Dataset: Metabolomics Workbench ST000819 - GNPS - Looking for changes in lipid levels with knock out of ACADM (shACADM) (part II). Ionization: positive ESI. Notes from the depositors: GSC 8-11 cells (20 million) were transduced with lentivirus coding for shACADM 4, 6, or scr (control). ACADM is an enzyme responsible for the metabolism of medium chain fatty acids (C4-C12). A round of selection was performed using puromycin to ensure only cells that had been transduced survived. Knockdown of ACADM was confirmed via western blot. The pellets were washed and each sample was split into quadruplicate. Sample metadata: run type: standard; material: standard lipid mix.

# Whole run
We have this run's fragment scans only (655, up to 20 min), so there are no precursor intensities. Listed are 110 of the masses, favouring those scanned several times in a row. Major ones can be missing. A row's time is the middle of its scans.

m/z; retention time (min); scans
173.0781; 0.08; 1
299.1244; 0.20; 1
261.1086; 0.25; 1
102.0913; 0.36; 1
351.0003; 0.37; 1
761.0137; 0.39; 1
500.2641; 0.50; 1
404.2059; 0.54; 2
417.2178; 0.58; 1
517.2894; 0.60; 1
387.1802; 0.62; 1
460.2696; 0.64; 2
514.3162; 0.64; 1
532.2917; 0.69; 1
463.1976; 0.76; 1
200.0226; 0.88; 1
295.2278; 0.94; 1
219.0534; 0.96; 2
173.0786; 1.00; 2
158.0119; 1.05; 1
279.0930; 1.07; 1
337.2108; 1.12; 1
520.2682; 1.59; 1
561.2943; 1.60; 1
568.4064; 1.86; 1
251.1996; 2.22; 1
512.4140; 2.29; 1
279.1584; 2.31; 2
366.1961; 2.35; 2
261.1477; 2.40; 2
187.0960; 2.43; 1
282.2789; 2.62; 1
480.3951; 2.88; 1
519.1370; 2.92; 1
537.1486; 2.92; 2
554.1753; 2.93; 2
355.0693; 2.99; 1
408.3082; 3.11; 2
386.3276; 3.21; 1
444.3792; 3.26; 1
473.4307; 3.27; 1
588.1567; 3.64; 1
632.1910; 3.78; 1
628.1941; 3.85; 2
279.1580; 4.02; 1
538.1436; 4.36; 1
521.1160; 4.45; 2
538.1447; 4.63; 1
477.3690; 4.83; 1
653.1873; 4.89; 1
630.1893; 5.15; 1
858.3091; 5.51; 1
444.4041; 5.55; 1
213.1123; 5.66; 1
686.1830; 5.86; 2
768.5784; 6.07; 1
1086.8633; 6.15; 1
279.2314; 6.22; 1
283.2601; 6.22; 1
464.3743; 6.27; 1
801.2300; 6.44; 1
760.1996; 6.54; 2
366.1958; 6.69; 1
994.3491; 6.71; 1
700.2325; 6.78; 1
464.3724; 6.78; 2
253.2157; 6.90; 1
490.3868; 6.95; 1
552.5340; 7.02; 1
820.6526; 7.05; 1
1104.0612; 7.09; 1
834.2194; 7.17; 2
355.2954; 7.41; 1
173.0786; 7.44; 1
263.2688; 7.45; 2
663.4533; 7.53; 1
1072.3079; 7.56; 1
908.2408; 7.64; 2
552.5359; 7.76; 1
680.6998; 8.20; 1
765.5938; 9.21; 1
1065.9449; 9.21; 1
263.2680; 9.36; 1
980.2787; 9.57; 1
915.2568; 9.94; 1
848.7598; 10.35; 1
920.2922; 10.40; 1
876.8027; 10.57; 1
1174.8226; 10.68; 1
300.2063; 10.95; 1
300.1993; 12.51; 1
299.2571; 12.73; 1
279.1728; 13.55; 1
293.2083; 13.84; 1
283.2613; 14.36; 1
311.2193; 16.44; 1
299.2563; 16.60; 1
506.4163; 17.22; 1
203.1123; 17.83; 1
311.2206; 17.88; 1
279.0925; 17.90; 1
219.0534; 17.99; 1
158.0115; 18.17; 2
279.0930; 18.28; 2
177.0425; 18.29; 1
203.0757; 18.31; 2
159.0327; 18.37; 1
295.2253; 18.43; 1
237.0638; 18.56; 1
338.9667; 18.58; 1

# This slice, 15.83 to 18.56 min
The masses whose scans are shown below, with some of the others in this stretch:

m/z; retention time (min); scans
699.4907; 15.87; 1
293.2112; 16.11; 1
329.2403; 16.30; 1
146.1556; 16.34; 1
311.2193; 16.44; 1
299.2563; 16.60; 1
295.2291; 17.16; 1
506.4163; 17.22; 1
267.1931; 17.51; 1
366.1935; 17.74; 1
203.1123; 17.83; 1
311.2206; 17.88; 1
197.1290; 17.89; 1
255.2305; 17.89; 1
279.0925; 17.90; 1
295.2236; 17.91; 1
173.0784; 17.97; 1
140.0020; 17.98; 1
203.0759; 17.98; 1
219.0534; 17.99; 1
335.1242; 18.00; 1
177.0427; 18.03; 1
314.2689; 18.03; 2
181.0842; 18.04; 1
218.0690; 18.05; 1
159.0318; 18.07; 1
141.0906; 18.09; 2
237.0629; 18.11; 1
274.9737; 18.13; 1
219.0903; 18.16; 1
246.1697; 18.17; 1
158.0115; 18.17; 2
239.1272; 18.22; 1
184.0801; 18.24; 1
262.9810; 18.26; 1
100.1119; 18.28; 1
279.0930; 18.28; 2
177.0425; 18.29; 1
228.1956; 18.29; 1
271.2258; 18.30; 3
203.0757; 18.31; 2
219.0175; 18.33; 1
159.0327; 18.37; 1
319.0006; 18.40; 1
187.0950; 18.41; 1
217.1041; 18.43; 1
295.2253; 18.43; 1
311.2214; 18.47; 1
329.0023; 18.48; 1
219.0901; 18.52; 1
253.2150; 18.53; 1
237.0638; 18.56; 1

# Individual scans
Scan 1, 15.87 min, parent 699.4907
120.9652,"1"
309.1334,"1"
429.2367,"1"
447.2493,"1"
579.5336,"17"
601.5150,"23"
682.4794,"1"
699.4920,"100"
Candidate ion formulas, none certain: C39H72O8P+ 0.19. Neutral losses: H3PO4 to 601.5150.

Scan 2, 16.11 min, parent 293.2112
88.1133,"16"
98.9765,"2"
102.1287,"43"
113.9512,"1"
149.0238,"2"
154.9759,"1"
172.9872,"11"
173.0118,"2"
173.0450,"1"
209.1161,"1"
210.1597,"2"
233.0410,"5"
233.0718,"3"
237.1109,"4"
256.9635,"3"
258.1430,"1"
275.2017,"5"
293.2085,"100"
Neutral losses: H2O to 275.2017. By mass alone: 102.1287 C6H16N+, 88.1133 C5H14N+.

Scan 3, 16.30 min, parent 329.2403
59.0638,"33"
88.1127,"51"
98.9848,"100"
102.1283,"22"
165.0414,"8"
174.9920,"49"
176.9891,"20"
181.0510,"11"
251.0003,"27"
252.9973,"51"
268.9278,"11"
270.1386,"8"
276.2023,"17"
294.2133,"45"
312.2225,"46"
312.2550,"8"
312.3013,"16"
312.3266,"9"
By mass alone: 102.1283 C6H16N+, 88.1127 C5H14N+.

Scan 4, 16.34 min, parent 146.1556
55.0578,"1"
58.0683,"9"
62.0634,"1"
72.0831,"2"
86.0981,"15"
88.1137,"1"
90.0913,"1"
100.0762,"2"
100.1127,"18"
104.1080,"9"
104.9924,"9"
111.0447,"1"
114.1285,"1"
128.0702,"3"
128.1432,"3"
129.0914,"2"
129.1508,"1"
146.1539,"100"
Neutral losses: C3H6 to 104.1080. By mass alone: 128.1432 C8H18N+, 114.1285 C7H16N+, 104.1080 C5H14NO+, 100.1127 C6H14N+, 90.0913 C4H12NO+.

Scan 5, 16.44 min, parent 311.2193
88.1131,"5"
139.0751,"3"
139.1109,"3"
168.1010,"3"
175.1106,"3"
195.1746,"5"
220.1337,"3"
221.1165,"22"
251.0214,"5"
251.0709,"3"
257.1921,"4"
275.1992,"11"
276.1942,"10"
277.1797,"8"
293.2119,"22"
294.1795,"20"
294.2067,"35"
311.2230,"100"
Best ion formula, uncertain: C18H31O4+. This spectrum alone may not be enough to confirm it.

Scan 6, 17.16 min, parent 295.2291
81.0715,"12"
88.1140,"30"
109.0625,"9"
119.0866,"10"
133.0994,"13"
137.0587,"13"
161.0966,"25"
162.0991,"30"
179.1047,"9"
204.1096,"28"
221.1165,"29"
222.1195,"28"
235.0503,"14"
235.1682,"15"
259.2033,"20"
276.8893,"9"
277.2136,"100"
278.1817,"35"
By mass alone: 119.0866 C9H11+.

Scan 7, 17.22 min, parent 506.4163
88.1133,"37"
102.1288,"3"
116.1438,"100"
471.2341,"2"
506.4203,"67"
Candidate ion formulas, none certain: C31H56NO4+ 0.36. By mass alone: 116.1438 C7H18N+, 88.1133 C5H14N+.

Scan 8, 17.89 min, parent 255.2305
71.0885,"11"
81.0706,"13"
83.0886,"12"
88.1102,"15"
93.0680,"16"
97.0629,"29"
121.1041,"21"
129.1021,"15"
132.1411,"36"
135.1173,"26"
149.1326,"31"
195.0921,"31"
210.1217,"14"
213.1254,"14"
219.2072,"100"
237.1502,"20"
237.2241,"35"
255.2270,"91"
By mass alone: 81.0706 C6H9+.

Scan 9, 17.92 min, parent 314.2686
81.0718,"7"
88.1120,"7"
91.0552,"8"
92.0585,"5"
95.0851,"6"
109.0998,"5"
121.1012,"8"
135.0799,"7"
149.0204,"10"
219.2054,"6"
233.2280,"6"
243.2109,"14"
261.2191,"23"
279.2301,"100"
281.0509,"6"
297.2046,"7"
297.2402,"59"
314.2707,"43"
Likely formula C18H32O3 ([M+NH4]+, ion C18H36NO3+).
Assigned peaks: 91.0552 = C7H7+ | 95.0851 = C7H11+ | 109.0998 = C8H13+ | 121.1012 = C9H13+ | 135.0799 = C9H11O+ | 233.2280 = C17H29+ | 243.2109 = C18H27+ | 261.2191 = C18H29O+ (2 H2O + NH3 lost) | 279.2301 = C18H31O2+ (H2O + NH3 lost) | 297.2402 = C18H33O3+ (NH3 lost) | 314.2707 = C18H36NO3+ (precursor)

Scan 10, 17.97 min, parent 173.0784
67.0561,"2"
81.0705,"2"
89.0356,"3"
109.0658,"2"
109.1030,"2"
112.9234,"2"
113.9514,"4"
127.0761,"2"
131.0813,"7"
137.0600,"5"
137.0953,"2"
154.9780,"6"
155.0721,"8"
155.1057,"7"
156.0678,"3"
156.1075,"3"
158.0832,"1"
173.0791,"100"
Best ion formula, uncertain: C6H14NaO4+. This spectrum alone may not be enough to confirm it.

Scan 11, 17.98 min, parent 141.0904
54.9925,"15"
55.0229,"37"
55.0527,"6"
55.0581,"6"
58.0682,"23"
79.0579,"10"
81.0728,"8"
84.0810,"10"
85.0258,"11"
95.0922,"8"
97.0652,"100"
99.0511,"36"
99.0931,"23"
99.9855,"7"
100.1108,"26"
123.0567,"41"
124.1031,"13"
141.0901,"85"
By mass alone: 84.0810 C5H10N+.

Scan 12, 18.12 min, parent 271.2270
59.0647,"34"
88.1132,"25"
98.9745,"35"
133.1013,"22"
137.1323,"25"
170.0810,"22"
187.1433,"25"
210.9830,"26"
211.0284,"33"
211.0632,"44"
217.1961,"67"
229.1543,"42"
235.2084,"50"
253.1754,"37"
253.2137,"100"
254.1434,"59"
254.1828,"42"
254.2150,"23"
Neutral losses: 3 H2O to 217.1961. By mass alone: 137.1323 C10H17+.

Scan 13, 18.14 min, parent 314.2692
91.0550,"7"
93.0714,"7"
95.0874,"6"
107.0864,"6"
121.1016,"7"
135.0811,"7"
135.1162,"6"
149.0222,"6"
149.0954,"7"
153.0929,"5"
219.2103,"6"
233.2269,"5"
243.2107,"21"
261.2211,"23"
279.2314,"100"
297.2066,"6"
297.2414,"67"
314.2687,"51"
Likely formula C18H32O3 ([M+NH4]+, ion C18H36NO3+).
Assigned peaks: 91.0550 = C7H7+ | 107.0864 = C8H11+ | 121.1016 = C9H13+ | 135.0811 = C9H11O+ | 135.1162 = C10H15+ | 149.0954 = C10H13O+ | 219.2103 = C16H27+ | 233.2269 = C17H29+ | 243.2107 = C18H27+ | 261.2211 = C18H29O+ (2 H2O + NH3 lost) | 279.2314 = C18H31O2+ (H2O + NH3 lost) | 297.2414 = C18H33O3+ (NH3 lost) | 314.2687 = C18H36NO3+ (precursor)

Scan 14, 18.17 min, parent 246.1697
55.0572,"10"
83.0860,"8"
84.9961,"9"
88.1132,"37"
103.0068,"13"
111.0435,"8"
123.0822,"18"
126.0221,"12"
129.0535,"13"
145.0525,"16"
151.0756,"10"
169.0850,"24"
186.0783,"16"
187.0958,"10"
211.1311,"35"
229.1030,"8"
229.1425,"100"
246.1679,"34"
Candidate ion formulas, none certain: C12H24NO4+ 0.88. Under C12H24NO4+: peaks explained: 229.1425 C12H21O4+, 211.1311 C12H19O3+, 187.0958 C9H15O4+, 169.0850 C9H13O3+, 151.0756 C9H11O2+, 129.0535 C6H9O3+, 111.0435 C6H7O2+, 88.1132 C5H14N+, 83.0860 C6H11+. Neutral losses: NH3 to 229.1425.

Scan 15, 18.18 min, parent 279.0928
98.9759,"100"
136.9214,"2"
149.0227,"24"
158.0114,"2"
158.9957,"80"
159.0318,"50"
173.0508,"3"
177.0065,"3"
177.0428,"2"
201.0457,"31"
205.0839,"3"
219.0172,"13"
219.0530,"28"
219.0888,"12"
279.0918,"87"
The ion is C18H16OP+. Some main peaks are unassigned, so the spectrum may be mixed.

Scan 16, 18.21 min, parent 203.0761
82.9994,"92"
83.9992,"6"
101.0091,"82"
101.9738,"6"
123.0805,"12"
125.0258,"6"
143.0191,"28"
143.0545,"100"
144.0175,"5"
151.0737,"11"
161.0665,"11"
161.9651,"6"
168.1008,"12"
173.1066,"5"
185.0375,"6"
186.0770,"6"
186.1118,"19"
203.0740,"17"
Neutral losses: C2H2O to 161.0665, C2H4O2 to 143.0545.

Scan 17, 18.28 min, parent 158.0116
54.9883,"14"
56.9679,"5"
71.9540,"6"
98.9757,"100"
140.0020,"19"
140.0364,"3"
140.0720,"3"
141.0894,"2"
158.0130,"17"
Reads as inorganic or metal-containing ion.

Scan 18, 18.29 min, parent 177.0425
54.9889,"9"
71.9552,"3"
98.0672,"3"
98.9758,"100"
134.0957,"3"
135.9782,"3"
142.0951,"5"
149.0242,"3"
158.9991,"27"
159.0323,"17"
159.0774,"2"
Reads as metal adduct ion.

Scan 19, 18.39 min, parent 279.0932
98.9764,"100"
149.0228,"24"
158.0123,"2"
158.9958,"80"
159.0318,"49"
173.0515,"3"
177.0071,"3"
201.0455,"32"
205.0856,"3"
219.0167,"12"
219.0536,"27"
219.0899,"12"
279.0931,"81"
The ion is C18H16OP+. Some main peaks are unassigned, so the spectrum may be mixed.

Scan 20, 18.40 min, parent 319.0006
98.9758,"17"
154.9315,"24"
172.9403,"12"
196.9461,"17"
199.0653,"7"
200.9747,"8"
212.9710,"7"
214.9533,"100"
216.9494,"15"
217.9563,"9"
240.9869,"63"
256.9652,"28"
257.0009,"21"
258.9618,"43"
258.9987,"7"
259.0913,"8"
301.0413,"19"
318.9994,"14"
Reads as inorganic or metal-containing ion.

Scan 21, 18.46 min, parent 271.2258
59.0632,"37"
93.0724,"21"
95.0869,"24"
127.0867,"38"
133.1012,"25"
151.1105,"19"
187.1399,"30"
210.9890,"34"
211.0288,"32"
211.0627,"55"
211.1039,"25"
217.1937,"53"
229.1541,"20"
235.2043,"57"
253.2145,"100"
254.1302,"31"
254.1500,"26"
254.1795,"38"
Neutral losses: H2O to 253.2145, 2 H2O to 235.2043, 3 H2O to 217.1937.

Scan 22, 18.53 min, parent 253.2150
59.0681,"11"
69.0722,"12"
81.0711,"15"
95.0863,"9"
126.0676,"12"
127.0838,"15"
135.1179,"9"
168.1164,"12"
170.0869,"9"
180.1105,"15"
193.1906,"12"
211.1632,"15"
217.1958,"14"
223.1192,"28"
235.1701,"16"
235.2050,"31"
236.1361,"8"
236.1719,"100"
Best ion formula, uncertain: C16H29O2+.

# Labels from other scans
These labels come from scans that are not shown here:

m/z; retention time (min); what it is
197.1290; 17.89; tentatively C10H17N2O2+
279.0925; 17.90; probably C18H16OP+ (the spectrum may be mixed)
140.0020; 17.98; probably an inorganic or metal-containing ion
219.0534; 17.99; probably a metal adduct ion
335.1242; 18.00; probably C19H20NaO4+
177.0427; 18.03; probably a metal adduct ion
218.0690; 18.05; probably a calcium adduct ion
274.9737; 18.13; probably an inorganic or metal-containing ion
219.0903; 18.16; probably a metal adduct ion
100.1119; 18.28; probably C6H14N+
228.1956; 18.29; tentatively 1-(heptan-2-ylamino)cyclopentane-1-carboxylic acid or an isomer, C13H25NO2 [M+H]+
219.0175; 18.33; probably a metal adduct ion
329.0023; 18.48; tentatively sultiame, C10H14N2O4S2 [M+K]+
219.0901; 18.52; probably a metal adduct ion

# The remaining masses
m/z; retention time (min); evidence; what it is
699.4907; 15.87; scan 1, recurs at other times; unassigned (perhaps background, or a peak's tail)
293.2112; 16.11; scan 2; unassigned
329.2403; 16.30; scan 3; unassigned
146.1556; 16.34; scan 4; unassigned
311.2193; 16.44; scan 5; tentatively C18H31O4+
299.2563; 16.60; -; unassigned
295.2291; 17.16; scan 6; unassigned
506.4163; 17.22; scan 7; unassigned
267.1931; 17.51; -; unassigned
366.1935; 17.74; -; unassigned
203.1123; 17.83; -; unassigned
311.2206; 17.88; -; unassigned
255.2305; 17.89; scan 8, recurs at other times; unassigned (perhaps background, or a peak's tail)
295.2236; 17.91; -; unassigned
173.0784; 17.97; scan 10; tentatively C6H14NaO4+
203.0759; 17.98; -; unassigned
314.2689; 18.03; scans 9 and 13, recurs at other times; probably C18H32O3 [M+NH4]+ (perhaps background, or a peak's tail)
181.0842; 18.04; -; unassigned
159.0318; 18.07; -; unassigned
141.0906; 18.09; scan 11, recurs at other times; unassigned (perhaps background, or a peak's tail)
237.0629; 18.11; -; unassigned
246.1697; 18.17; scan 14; unassigned
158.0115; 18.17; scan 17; probably an inorganic or metal-containing ion
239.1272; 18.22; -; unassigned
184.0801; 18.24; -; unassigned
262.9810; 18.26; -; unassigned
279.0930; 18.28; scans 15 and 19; probably C18H16OP+ (the spectrum may be mixed)
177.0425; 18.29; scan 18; probably a metal adduct ion
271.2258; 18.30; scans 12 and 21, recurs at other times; unassigned (perhaps background, or a peak's tail)
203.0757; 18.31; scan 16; unassigned
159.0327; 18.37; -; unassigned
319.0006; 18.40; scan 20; probably an inorganic or metal-containing ion
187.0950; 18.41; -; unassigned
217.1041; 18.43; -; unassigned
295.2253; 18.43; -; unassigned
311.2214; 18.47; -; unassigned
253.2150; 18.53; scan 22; tentatively C16H29O2+
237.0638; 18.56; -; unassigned